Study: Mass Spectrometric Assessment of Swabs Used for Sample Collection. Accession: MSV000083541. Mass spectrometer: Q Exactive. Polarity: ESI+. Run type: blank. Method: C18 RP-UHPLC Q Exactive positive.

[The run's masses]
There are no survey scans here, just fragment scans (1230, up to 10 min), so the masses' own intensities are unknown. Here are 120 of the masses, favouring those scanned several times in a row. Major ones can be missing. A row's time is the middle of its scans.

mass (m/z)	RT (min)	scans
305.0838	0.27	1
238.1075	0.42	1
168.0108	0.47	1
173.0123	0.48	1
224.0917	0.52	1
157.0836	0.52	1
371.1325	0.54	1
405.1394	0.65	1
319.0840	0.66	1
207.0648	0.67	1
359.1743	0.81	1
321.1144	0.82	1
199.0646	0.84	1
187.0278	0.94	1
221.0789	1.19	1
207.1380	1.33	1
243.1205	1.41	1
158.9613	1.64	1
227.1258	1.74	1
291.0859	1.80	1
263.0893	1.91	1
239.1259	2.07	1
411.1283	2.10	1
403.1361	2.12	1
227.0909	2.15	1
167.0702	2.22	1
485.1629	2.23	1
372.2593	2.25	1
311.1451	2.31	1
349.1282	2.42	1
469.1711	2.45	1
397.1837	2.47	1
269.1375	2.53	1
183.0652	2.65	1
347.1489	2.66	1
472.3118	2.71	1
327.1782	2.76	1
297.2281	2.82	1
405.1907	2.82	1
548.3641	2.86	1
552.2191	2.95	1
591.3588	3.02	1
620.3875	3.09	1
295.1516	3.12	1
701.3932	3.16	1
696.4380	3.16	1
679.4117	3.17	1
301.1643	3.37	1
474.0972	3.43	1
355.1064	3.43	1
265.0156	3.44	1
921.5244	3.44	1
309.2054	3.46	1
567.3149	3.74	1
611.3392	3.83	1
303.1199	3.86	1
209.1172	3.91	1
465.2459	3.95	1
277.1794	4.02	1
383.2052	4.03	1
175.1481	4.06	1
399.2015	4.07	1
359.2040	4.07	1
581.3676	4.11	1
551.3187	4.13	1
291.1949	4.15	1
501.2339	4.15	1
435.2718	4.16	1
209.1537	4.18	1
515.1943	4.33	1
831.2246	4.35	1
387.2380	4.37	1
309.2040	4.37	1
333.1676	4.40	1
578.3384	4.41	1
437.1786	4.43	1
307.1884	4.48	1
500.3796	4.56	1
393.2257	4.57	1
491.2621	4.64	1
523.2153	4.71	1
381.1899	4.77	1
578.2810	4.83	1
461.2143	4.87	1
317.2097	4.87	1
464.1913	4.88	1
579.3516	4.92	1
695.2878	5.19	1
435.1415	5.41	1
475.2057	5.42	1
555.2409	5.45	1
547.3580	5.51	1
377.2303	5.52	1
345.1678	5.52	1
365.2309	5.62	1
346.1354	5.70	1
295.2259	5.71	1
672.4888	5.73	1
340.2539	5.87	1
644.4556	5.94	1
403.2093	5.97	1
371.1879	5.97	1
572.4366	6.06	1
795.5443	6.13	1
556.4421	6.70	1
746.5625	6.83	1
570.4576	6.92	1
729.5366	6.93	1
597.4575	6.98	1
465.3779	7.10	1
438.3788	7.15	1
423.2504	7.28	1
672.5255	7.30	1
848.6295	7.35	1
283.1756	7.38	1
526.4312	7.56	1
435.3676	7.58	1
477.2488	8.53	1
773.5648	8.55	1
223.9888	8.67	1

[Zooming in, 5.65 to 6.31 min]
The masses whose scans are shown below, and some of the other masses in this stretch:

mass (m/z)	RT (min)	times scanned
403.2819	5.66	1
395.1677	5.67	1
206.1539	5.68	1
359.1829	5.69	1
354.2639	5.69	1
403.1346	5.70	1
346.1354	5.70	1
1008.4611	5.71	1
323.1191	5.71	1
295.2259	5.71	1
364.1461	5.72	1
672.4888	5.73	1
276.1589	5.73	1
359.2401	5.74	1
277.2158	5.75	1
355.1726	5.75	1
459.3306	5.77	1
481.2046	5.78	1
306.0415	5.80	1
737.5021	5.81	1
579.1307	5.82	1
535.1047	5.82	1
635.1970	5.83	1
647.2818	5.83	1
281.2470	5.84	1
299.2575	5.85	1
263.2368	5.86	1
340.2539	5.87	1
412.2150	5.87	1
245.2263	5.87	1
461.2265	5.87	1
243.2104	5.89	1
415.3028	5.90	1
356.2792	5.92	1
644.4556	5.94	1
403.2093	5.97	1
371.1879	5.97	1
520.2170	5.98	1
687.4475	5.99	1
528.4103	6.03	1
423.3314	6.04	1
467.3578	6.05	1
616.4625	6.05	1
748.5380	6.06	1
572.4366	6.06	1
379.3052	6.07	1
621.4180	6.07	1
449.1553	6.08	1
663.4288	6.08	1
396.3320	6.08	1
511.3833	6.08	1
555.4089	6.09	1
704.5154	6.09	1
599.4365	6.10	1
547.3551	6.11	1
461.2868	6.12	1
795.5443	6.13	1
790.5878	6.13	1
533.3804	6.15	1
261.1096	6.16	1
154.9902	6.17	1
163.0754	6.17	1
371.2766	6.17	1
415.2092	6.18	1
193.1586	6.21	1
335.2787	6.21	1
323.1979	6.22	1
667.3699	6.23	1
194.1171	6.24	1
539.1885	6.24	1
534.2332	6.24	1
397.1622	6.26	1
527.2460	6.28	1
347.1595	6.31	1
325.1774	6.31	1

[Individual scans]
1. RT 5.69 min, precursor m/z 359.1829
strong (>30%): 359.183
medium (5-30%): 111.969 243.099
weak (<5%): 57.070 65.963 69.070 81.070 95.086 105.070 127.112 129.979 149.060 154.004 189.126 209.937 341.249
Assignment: Ion formula probably C19H28NaO5+. Estimated probability 0.73.
Annotated peaks:
- 57.070 = C4H9+
- 69.070 = C5H9+
- 81.070 = C6H9+
- 95.086 = C7H11+
- 105.070 = C8H9+
- 127.112 = C8H15O+
- 149.060 = C9H9O2+
- 243.099 = C13H16NaO3+ loss of C6H12O2
- 359.183 = C19H28NaO5+ precursor

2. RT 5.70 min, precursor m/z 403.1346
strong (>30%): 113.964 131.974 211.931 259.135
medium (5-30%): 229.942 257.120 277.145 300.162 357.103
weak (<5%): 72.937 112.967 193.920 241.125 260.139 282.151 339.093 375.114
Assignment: Probably not a sample metabolite as such: iron adduct ion, FeC16H31N2O4S+. Estimated probability 0.83.

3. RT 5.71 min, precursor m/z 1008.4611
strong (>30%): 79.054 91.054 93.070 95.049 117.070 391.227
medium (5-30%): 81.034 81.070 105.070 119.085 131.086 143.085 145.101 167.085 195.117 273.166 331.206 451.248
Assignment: By mass alone: 145.101 C11H13+, 143.085 C11H11+, 131.086 C10H11+, 119.085 C9H11+, 117.070 C9H9+, 105.070 C8H9+, 95.049 C6H7O+, 93.070 C7H9+, 91.054 C7H7+, 81.070 C6H9+, 81.034 C5H5O+, 79.054 C6H7+. No formula scored well. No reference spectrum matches.

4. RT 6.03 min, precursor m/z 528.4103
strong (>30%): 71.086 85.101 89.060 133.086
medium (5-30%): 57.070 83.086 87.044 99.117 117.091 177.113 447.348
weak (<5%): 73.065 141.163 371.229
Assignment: [M+NH4]+ of C26H54O9; probably CCCCCCCCCCOCCOCCOCCOCCOCCOCCOCCOCCO or a near isomer. Estimated probability 0.71. Likely class: Organooxygen compounds.
Annotated peaks:
- 57.070 = C4H9+
- 71.086 = C5H11+
- 73.065 = C4H9O+
- 83.086 = C6H11+
- 85.101 = C6H13+
- 87.044 = C4H7O2+
- 89.060 = C4H9O2+
- 99.117 = C7H15+
- 117.091 = C6H13O2+
- 133.086 = C6H13O3+
- 177.113 = C8H17O4+

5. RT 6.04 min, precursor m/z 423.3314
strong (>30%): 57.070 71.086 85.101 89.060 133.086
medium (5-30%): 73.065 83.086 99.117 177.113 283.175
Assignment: [M+H]+ of C22H46O7; a weak lead is CCCCCCCCCCOCCOCCOCCOCCOCCOCCO or something close to it. Estimated probability 0.60. Likely class: Organooxygen compounds.
Annotated peaks:
- 57.070 = C4H9+
- 71.086 = C5H11+
- 73.065 = C4H9O+
- 83.086 = C6H11+
- 85.101 = C6H13+
- 89.060 = C4H9O2+
- 99.117 = C7H15+
- 133.086 = C6H13O3+
- 177.113 = C8H17O4+
- 283.175 = C12H27O7+ loss of C10H20

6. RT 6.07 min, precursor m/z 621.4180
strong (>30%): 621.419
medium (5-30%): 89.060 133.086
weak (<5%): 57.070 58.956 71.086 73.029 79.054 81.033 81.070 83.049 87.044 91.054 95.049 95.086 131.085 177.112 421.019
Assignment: [M+Na]+ of C30H62O11; a weak lead is CCCCCCCCCCOCCOCCOCCOCCOCCOCCOCCOCCOCCOCCO or something close to it. Estimated probability 0.60.
Annotated peaks:
- 57.070 = C4H9+
- 71.086 = C5H11+
- 73.029 = C3H5O2+
- 79.054 = C6H7+
- 81.033 = C5H5O+
- 81.070 = C6H9+
- 83.049 = C5H7O+
- 87.044 = C4H7O2+
- 89.060 = C4H9O2+
- 91.054 = C7H7+
- 95.049 = C6H7O+
- 95.086 = C7H11+
- 131.085 = C10H11+
- 133.086 = C6H13O3+
- 177.112 = C8H17O4+
- 621.419 = C30H62NaO11+ precursor

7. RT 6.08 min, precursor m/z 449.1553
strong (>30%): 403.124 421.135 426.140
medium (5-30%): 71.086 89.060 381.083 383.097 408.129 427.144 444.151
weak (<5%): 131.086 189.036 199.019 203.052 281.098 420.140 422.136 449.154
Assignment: By mass alone: 89.060 C4H9O2+, 71.086 C5H11+. No formula scored well. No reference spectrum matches.

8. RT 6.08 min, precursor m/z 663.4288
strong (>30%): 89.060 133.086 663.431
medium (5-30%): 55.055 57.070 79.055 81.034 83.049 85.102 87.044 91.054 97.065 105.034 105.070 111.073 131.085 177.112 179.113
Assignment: By mass alone: 133.086 C6H13O3+, 131.085 C10H11+, 105.070 C8H9+, 97.065 C6H9O+, 91.054 C7H7+, 89.060 C4H9O2+, 87.044 C4H7O2+, 85.102 C6H13+, 83.049 C5H7O+, 81.034 C5H5O+, 79.055 C6H7+, 57.070 C4H9+, 55.055 C4H7+. Ranked ion formulas (unconfirmed): C34H63O12+ 0.20. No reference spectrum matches.

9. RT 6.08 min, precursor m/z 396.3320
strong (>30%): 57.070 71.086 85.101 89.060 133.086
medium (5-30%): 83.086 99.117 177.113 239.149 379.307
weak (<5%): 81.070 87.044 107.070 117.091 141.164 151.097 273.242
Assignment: [M+NH4]+ of C20H42O6; a weak lead is 2-[2-[2-[2-(2-decoxyethoxy)ethoxy]ethoxy]ethoxy]ethanol, CCCCCCCCCCOCCOCCOCCOCCOCCO or something close to it. Estimated probability 0.53. Likely class: Organooxygen compounds.
Annotated peaks:
- 57.070 = C4H9+
- 71.086 = C5H11+
- 83.086 = C6H11+
- 85.101 = C6H13+
- 87.044 = C4H7O2+
- 89.060 = C4H9O2+
- 99.117 = C7H15+
- 107.070 = C4H11O3+
- 133.086 = C6H13O3+
- 177.113 = C8H17O4+
- 239.149 = C10H23O6+ loss of C10H23N
- 379.307 = C20H43O6+ loss of NH3

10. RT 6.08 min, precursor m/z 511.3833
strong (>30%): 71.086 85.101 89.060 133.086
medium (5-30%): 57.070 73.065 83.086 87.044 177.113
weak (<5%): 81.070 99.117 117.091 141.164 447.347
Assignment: Appears at about the same time as scan 4, and together they fit one molecule, C26H54O9, as [M+NH4]+ there and [M+H]+ here. [M+H]+ of C26H54O9; a weak lead is CCCCCCCCCCOCCOCCOCCOCCOCCOCCOCCOCCO or something close to it. Estimated probability 0.62. Likely class: Organooxygen compounds.
Annotated peaks:
- 57.070 = C4H9+
- 71.086 = C5H11+
- 73.065 = C4H9O+
- 83.086 = C6H11+
- 85.101 = C6H13+
- 87.044 = C4H7O2+
- 89.060 = C4H9O2+
- 133.086 = C6H13O3+
- 177.113 = C8H17O4+

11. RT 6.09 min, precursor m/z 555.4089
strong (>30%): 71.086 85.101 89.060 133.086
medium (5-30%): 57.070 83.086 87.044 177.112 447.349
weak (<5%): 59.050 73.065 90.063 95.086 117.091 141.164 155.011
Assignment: [M+H]+ of C28H58O10; a weak lead is CCCCCCCCCCOCCOCCOCCOCCOCCOCCOCCOCCOCCO or something close to it. Estimated probability 0.52. Likely class: Organooxygen compounds.
Annotated peaks:
- 57.070 = C4H9+
- 71.086 = C5H11+
- 83.086 = C6H11+
- 85.101 = C6H13+
- 87.044 = C4H7O2+
- 89.060 = C4H9O2+
- 117.091 = C6H13O2+
- 133.086 = C6H13O3+
- 177.112 = C8H17O4+

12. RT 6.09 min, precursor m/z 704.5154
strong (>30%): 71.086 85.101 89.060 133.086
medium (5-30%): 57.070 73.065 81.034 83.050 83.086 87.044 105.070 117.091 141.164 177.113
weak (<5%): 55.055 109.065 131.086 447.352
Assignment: [M+NH4]+ of C34H70O13; a weak lead is CCCCCCCCCCOCCOCCOCCOCCOCCOCCOCCOCCOCCOCCOCCOCCO or something close to it. Estimated probability 0.55. Likely class: Organooxygen compounds.
Annotated peaks:
- 55.055 = C4H7+
- 57.070 = C4H9+
- 71.086 = C5H11+
- 73.065 = C4H9O+
- 81.034 = C5H5O+
- 83.050 = C5H7O+
- 83.086 = C6H11+
- 85.101 = C6H13+
- 87.044 = C4H7O2+
- 89.060 = C4H9O2+
- 105.070 = C8H9+
- 109.065 = C7H9O+
- 117.091 = C6H13O2+
- 131.086 = C10H11+
- 133.086 = C6H13O3+
- 141.164 = C10H21+
- 177.113 = C8H17O4+

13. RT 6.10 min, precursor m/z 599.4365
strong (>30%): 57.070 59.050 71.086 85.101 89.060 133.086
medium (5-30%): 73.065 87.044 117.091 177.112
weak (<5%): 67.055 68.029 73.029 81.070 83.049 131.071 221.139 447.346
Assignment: Appears at about the same time as scan 6, and the two masses fit one molecule, C30H62O11, as [M+Na]+ there and [M+H]+ here. [M+H]+ of C30H62O11; a weak lead is CCCCCCCCCCOCCOCCOCCOCCOCCOCCOCCOCCOCCOCCO or something close to it. Estimated probability 0.58. Likely class: Organooxygen compounds.
Annotated peaks:
- 57.070 = C4H9+
- 59.050 = C3H7O+
- 71.086 = C5H11+
- 73.065 = C4H9O+
- 85.101 = C6H13+
- 87.044 = C4H7O2+
- 89.060 = C4H9O2+
- 117.091 = C6H13O2+
- 133.086 = C6H13O3+
- 177.112 = C8H17O4+

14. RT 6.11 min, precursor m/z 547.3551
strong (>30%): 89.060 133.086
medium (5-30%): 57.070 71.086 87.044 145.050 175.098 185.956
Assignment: By mass alone: 145.050 C6H9O4+, 133.086 C6H13O3+, 89.060 C4H9O2+, 87.044 C4H7O2+, 71.086 C5H11+, 57.070 C4H9+. No formula scored well. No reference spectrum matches.

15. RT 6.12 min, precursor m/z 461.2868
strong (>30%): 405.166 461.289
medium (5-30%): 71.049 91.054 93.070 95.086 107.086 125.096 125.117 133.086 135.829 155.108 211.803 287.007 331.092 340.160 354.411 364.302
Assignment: Comes out with scan 5, and the two masses fit one molecule, C22H46O7, as [M+H]+ there and [M+K]+ here. That would make the ion C22H46KO7+.

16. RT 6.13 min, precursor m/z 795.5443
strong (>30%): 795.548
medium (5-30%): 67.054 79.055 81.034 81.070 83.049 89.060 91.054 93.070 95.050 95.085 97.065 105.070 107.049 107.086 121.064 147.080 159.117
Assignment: [M+Na]+ of C39H80O14, probably CC(O)COC(C)COC(C)COC(C)COC(C)COC(C)COC(C)COC(C)COC(C)COC(C)COC(C)COC(C)COC(C)CO. Estimated probability 0.72. Likely class: Organooxygen compounds. Another ion of the same compound would help confirm this.
Annotated peaks:
- 67.054 = C5H7+
- 79.055 = C6H7+
- 81.034 = C5H5O+
- 81.070 = C6H9+
- 83.049 = C5H7O+
- 89.060 = C4H9O2+
- 91.054 = C7H7+
- 93.070 = C7H9+
- 95.050 = C6H7O+
- 95.085 = C7H11+
- 97.065 = C6H9O+
- 105.070 = C8H9+
- 107.049 = C7H7O+
- 107.086 = C8H11+
- 121.064 = C8H9O+
- 147.080 = C10H11O+
- 159.117 = C12H15+
- 795.548 = C39H80NaO14+ precursor

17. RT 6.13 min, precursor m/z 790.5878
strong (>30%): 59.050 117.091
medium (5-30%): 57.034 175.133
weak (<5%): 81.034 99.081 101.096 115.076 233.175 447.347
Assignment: Elutes with scan 16, and together they fit one molecule, C39H80O14, as [M+Na]+ there and [M+NH4]+ here. [M+NH4]+ of C39H80O14, probably CC(O)COC(C)COC(C)COC(C)COC(C)COC(C)COC(C)COC(C)COC(C)COC(C)COC(C)COC(C)COC(C)CO. Estimated probability 0.77. Likely class: Organooxygen compounds.
Structure candidates for C39H80O14 [M+NH4]+, most likely first:
- CC(O)COC(C)COC(C)COC(C)COC(C)COC(C)COC(C)COC(C)COC(C)COC(C)COC(C)COC(C)COC(C)CO: 77%
- other: 23%
Annotated peaks:
- 57.034 = C3H5O+
- 59.050 = C3H7O+
- 115.076 = C6H11O2+
- 117.091 = C6H13O2+
- 175.133 = C9H19O3+

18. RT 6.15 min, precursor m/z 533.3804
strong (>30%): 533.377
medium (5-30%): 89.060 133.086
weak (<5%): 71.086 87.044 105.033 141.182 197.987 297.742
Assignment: By mass alone: 133.086 C6H13O3+, 89.060 C4H9O2+, 87.044 C4H7O2+, 71.086 C5H11+. Ranked ion formulas (unconfirmed): C30H54NaO6+ 0.17. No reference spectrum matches.

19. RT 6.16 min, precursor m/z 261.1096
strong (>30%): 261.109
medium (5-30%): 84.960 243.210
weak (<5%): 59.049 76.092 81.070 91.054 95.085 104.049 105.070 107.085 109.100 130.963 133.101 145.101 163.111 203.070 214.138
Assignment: Ion formula probably C13H18NaO4+. This scan alone may not settle the call.

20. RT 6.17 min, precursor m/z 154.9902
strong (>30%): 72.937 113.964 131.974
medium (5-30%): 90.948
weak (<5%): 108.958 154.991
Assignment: Likely inorganic or metal-containing ion. Estimated probability 0.80.

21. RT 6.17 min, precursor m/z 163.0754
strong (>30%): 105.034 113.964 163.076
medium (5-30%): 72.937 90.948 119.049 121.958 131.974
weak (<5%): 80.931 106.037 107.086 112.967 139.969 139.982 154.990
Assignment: Ion formula C10H11O2+; adduct and structure open.

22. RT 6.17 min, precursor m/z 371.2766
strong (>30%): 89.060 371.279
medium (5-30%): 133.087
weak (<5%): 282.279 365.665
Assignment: Likely formula C19H40O5 ([M+Na]+, ion C19H40NaO5+). Estimated probability 0.86.
Structure candidates for C19H40O5 [M+Na]+, most likely first:
- 3-(2-hydroxy-3-tridecoxypropoxy)propane-1,2-diol, CCCCCCCCCCCCCOCC(O)COCC(O)CO: 18%
- 2-[2-[2-(2-undecoxyethoxy)ethoxy]ethoxy]ethanol, CCCCCCCCCCCOCCOCCOCCOCCO: 3%
- other: 79%

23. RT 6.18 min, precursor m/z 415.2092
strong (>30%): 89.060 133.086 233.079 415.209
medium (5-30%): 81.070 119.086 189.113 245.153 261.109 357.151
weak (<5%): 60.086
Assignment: Ion formula probably C22H32NaO6+. Estimated probability 0.76.
Annotated peaks:
- 81.070 = C6H9+
- 119.086 = C9H11+
- 189.113 = C9H17O4+
- 233.079 = C11H14NaO4+ loss of C11H18O2
- 245.153 = C16H21O2+ loss of C6H11NaO4
- 261.109 = C13H18NaO4+ loss of C9H14O2
- 415.209 = C22H32NaO6+ precursor

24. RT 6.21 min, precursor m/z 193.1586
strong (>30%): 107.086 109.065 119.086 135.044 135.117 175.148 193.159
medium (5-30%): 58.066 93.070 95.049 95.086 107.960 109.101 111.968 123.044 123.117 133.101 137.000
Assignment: Likely formula C13H20O ([M+H]+, ion C13H21O+). Estimated probability 0.77.
Annotated peaks:
- 93.070 = C7H9+ loss of C6H12O
- 95.049 = C6H7O+ loss of C7H14
- 95.086 = C7H11+ loss of C6H10O
- 107.086 = C8H11+ loss of C5H10O
- 109.065 = C7H9O+ loss of C6H12
- 109.101 = C8H13+ loss of C5H8O
- 119.086 = C9H11+ loss of C4H10O
- 123.117 = C9H15+ loss of C4H6O
- 133.101 = C10H13+ loss of C3H8O
- 135.117 = C10H15+ loss of C3H6O
- 175.148 = C13H19+ loss of H2O
- 193.159 = C13H21O+ precursor

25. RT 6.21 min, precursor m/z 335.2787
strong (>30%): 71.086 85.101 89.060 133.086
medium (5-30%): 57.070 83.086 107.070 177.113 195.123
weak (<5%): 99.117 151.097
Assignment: [M+H]+ of C18H38O5; a weak lead is 2-[2-[2-(2-decoxyethoxy)ethoxy]ethoxy]ethanol, CCCCCCCCCCOCCOCCOCCOCCO or something close to it. Estimated probability 0.70. Likely class: Organooxygen compounds.
Annotated peaks:
- 57.070 = C4H9+
- 71.086 = C5H11+
- 83.086 = C6H11+
- 85.101 = C6H13+
- 107.070 = C4H11O3+
- 151.097 = C6H15O4+ loss of C12H24O
- 195.123 = C8H19O5+ loss of C10H20

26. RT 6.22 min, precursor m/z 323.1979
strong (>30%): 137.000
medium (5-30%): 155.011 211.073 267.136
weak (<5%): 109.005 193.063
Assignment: [M+H]+ of C15H31O5P, probably butyl 3-dibutoxyphosphorylpropanoate, CCCCOC(=O)CCP(=O)(OCCCC)OCCCC. Estimated probability 0.73. Likely class: Organic phosphonic acids and derivatives.
Structure candidates for C15H31O5P [M+H]+, most likely first:
- butyl 3-dibutoxyphosphorylpropanoate, CCCCOC(=O)CCP(=O)(OCCCC)OCCCC: 73%
- other: 27%
Annotated peaks:
- 137.000 = C3H6O4P+ loss of C12H26O
- 155.011 = C3H8O5P+ loss of C12H24
- 193.063 = C7H14O4P+ loss of C8H18O
- 211.073 = C7H16O5P+ loss of C8H16
- 267.136 = C11H24O5P+ loss of C4H8

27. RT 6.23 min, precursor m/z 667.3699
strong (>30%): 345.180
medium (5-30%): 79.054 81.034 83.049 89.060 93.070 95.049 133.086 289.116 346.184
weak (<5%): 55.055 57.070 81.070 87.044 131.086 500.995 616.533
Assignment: Appears at about the same time as scan 26, and the two masses fit one molecule, C15H31O5P, as [M+H]+ there and [2M+Na]+ here. Tentatively butyl 3-dibutoxyphosphorylpropanoate, CCCCOC(=O)CCP(=O)(OCCCC)OCCCC (C15H31O5P, [2M+Na]+). Estimated probability 0.68. Likely class: Organic phosphonic acids and derivatives. Another ion of the same compound would help confirm this.
Annotated peaks:
- 57.070 = C4H9+
- 79.054 = C6H7+
- 81.034 = C5H5O+
- 81.070 = C6H9+
- 83.049 = C5H7O+
- 87.044 = C4H7O2+
- 89.060 = C4H9O2+
- 93.070 = C7H9+
- 95.049 = C6H7O+
- 131.086 = C10H11+
- 133.086 = C6H13O3+
- 345.180 = C15H31NaO5P+

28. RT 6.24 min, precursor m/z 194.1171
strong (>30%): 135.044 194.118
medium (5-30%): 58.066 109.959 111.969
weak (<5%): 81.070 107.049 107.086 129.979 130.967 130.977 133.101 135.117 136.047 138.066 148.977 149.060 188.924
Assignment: Tentatively (4-carboxyphenyl)methyl-trimethylazanium, C[N+](C)(C)Cc1ccc(C(=O)O)cc1 (C11H16NO2, [M]+). Estimated probability 0.55.
Structure candidates for C11H16NO2 [M]+, most likely first:
- (4-carboxyphenyl)methyl-trimethylazanium, C[N+](C)(C)Cc1ccc(C(=O)O)cc1: 55%
- (3-carboxyphenyl)methyl-trimethylazanium, C[N+](C)(C)Cc1cccc(C(=O)O)c1: 6%
- other: 39%
Annotated peaks:
- 58.066 = C3H8N+ loss of C8H8O2
- 107.049 = C7H7O+ loss of C4H9NO
- 135.044 = C8H7O2+ loss of C3H9N
- 135.117 = C10H15+ loss of CHNO2
- 194.118 = C11H16NO2+ precursor

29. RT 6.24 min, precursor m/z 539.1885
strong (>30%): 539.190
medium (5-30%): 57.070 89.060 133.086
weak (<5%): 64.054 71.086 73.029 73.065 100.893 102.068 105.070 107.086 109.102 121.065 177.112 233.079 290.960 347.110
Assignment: Ion formula probably C27H32NaO10+. Estimated probability 0.51.
Annotated peaks:
- 57.070 = C4H9+
- 71.086 = C5H11+
- 73.029 = C3H5O2+
- 73.065 = C4H9O+
- 89.060 = C4H9O2+
- 105.070 = C8H9+
- 107.086 = C8H11+
- 109.102 = C8H13+
- 121.065 = C8H9O+
- 133.086 = C6H13O3+
- 177.112 = C8H17O4+
- 233.079 = C11H14NaO4+
- 347.110 = C16H20NaO7+ loss of C11H12O3
- 539.190 = C27H32NaO10+ precursor

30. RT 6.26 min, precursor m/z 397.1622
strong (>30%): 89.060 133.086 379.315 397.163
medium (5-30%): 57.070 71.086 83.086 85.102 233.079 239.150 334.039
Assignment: By mass alone: 133.086 C6H13O3+, 89.060 C4H9O2+, 85.102 C6H13+, 83.086 C6H11+, 71.086 C5H11+, 57.070 C4H9+. No formula scored well. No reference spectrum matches.

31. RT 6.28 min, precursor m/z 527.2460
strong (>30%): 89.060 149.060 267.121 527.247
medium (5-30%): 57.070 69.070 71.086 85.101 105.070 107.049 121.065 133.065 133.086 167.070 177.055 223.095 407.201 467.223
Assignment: By mass alone: 107.049 C7H7O+, 105.070 C8H9+, 89.060 C4H9O2+, 85.101 C6H13+, 71.086 C5H11+, 69.070 C5H9+, 57.070 C4H9+. No formula scored well. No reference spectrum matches.

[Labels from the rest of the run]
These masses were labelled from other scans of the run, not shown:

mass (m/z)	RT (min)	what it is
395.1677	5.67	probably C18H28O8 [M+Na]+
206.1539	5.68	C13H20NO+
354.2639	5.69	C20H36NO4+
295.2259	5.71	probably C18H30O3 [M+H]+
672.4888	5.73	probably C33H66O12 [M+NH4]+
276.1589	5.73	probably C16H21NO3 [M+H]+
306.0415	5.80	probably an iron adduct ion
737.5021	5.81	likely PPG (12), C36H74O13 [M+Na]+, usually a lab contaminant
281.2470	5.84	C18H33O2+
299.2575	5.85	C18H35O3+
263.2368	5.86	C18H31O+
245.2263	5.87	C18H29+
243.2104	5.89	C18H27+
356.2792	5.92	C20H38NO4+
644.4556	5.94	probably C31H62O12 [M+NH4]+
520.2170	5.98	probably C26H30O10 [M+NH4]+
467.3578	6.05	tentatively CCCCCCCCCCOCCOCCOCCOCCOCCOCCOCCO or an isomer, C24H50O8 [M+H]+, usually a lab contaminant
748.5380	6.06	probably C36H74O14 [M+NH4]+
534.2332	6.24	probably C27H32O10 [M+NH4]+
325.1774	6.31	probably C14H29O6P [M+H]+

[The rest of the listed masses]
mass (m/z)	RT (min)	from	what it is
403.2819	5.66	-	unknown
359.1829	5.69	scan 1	tentatively C19H28NaO5+
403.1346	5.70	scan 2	probably an iron adduct ion
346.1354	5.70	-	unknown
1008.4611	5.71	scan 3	unknown
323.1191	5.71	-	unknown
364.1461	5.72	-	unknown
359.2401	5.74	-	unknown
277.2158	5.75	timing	probably [M+H-H2O]+ of the molecule that gives 295.2259 (C18H30O3)
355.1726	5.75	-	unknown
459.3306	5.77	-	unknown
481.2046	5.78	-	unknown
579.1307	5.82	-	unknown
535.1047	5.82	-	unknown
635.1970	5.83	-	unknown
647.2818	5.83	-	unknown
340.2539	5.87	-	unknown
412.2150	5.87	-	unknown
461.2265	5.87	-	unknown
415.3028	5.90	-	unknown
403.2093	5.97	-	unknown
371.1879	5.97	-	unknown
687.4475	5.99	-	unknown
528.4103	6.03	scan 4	likely CCCCCCCCCCOCCOCCOCCOCCOCCOCCOCCOCCO or an isomer, C26H54O9 [M+NH4]+, usually a lab contaminant
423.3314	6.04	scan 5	tentatively CCCCCCCCCCOCCOCCOCCOCCOCCOCCO or an isomer, C22H46O7 [M+H]+, usually a lab contaminant
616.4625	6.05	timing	probably [M+NH4]+ of the molecule that gives 599.4365 (tentatively CCCCCCCCCCOCCOCCOCCOCCOCCOCCOCCOCCOCCOCCO or an isomer), usually a lab contaminant
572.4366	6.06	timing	probably [M+NH4]+ of the molecule that gives 555.4089 (tentatively CCCCCCCCCCOCCOCCOCCOCCOCCOCCOCCOCCOCCO or an isomer), usually a lab contaminant
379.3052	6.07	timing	probably [M+H]+ of the molecule that gives 396.3320 (C20H42O6), usually a lab contaminant
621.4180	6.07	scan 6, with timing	probably [M+Na]+ of the molecule that gives 599.4365 (tentatively CCCCCCCCCCOCCOCCOCCOCCOCCOCCOCCOCCOCCOCCO or an isomer), usually a lab contaminant
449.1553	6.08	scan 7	unknown
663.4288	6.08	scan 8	unknown
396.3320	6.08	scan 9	tentatively 2-[2-[2-[2-(2-decoxyethoxy)ethoxy]ethoxy]ethoxy]ethanol or an isomer, C20H42O6 [M+NH4]+, usually a lab contaminant
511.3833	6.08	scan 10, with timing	probably [M+H]+ of the molecule that gives 528.4103 (likely CCCCCCCCCCOCCOCCOCCOCCOCCOCCOCCOCCO or an isomer), usually a lab contaminant
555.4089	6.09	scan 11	tentatively CCCCCCCCCCOCCOCCOCCOCCOCCOCCOCCOCCOCCO or an isomer, C28H58O10 [M+H]+, usually a lab contaminant
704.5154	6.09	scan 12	tentatively CCCCCCCCCCOCCOCCOCCOCCOCCOCCOCCOCCOCCOCCOCCOCCO or an isomer, C34H70O13 [M+NH4]+, usually a lab contaminant
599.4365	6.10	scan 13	tentatively CCCCCCCCCCOCCOCCOCCOCCOCCOCCOCCOCCOCCOCCO or an isomer, C30H62O11 [M+H]+, usually a lab contaminant
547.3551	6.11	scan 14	unknown
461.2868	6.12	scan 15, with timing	probably [M+K]+ of the molecule that gives 423.3314 (tentatively CCCCCCCCCCOCCOCCOCCOCCOCCOCCO or an isomer), usually a lab contaminant
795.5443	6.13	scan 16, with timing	probably [M+Na]+ of the molecule that gives 790.5878 (C39H80O14), usually a lab contaminant
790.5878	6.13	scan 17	likely CC(O)COC(C)COC(C)COC(C)COC(C)COC(C)COC(C)COC(C)COC(C)COC(C)COC(C)COC(C)COC(C)CO, C39H80O14 [M+NH4]+, usually a lab contaminant
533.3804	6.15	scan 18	unknown
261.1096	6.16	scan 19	tentatively C13H18NaO4+
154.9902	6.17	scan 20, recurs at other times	probably an inorganic or metal-containing ion (perhaps background, or a peak's tail)
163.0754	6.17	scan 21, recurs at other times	probably C10H11O2+ (perhaps background, or a peak's tail)
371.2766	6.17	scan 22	probably C19H40O5 [M+Na]+
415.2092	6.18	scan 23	tentatively C22H32NaO6+
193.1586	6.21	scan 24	probably C13H20O [M+H]+
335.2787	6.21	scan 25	tentatively 2-[2-[2-(2-decoxyethoxy)ethoxy]ethoxy]ethanol or an isomer, C18H38O5 [M+H]+, usually a lab contaminant
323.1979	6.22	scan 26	likely butyl 3-dibutoxyphosphorylpropanoate, C15H31O5P [M+H]+, usually a lab contaminant
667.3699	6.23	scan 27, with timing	probably [2M+Na]+ of the molecule that gives 323.1979 (likely butyl 3-dibutoxyphosphorylpropanoate), usually a lab contaminant
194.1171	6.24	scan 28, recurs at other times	tentatively (4-carboxyphenyl)methyl-trimethylazanium, C11H16NO2 [M]+, usually a lab contaminant (perhaps background, or a peak's tail)
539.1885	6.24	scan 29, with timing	probably [M+Na]+ of the molecule that gives 534.2332 (C27H32O10)
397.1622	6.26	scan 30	unknown
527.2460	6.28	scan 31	unknown
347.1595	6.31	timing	probably [M+Na]+ of the molecule that gives 325.1774 (C14H29O6P)

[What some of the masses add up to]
- At 5.71 min, 2 masses probably come from one molecule, C18H30O3: 295.2259 [M+H]+ and 277.2158 [M+H-H2O]+.
- At 6.03 min, 2 masses probably come from one molecule, likely CCCCCCCCCCOCCOCCOCCOCCOCCOCCOCCOCCO or an isomer (C26H54O9), usually a lab contaminant: 528.4103 [M+NH4]+ and 511.3833 [M+H]+.
- At 6.04 min, 2 masses probably come from one molecule, tentatively CCCCCCCCCCOCCOCCOCCOCCOCCOCCO or an isomer (C22H46O7), usually a lab contaminant: 423.3314 [M+H]+ and 461.2868 [M+K]+.
- At 6.08 min, 2 masses probably come from one molecule, tentatively 2-[2-[2-[2-(2-decoxyethoxy)ethoxy]ethoxy]ethoxy]ethanol or an isomer (C20H42O6), usually a lab contaminant: 396.3320 [M+NH4]+ and 379.3052 [M+H]+.
- At 6.09 min, 2 masses probably come from one molecule, tentatively CCCCCCCCCCOCCOCCOCCOCCOCCOCCOCCOCCOCCO or an isomer (C28H58O10), usually a lab contaminant: 555.4089 [M+H]+ and 572.4366 [M+NH4]+.
- At 6.10 min, 3 masses probably come from one molecule, tentatively CCCCCCCCCCOCCOCCOCCOCCOCCOCCOCCOCCOCCOCCO or an isomer (C30H62O11), usually a lab contaminant: 599.4365 [M+H]+, 621.4180 [M+Na]+ and 616.4625 [M+NH4]+.
- At 6.13 min, 2 masses probably come from one molecule, likely CC(O)COC(C)COC(C)COC(C)COC(C)COC(C)COC(C)COC(C)COC(C)COC(C)COC(C)COC(C)COC(C)CO (C39H80O14), usually a lab contaminant: 790.5878 [M+NH4]+ and 795.5443 [M+Na]+.
- At 6.22 min, 2 masses probably come from one molecule, likely butyl 3-dibutoxyphosphorylpropanoate (C15H31O5P), usually a lab contaminant: 323.1979 [M+H]+ and 667.3699 [2M+Na]+.
- At 6.24 min, 2 masses probably come from one molecule, C27H32O10: 534.2332 [M+NH4]+ and 539.1885 [M+Na]+.
- At 6.31 min, 2 masses probably come from one molecule, C14H29O6P: 325.1774 [M+H]+ and 347.1595 [M+Na]+.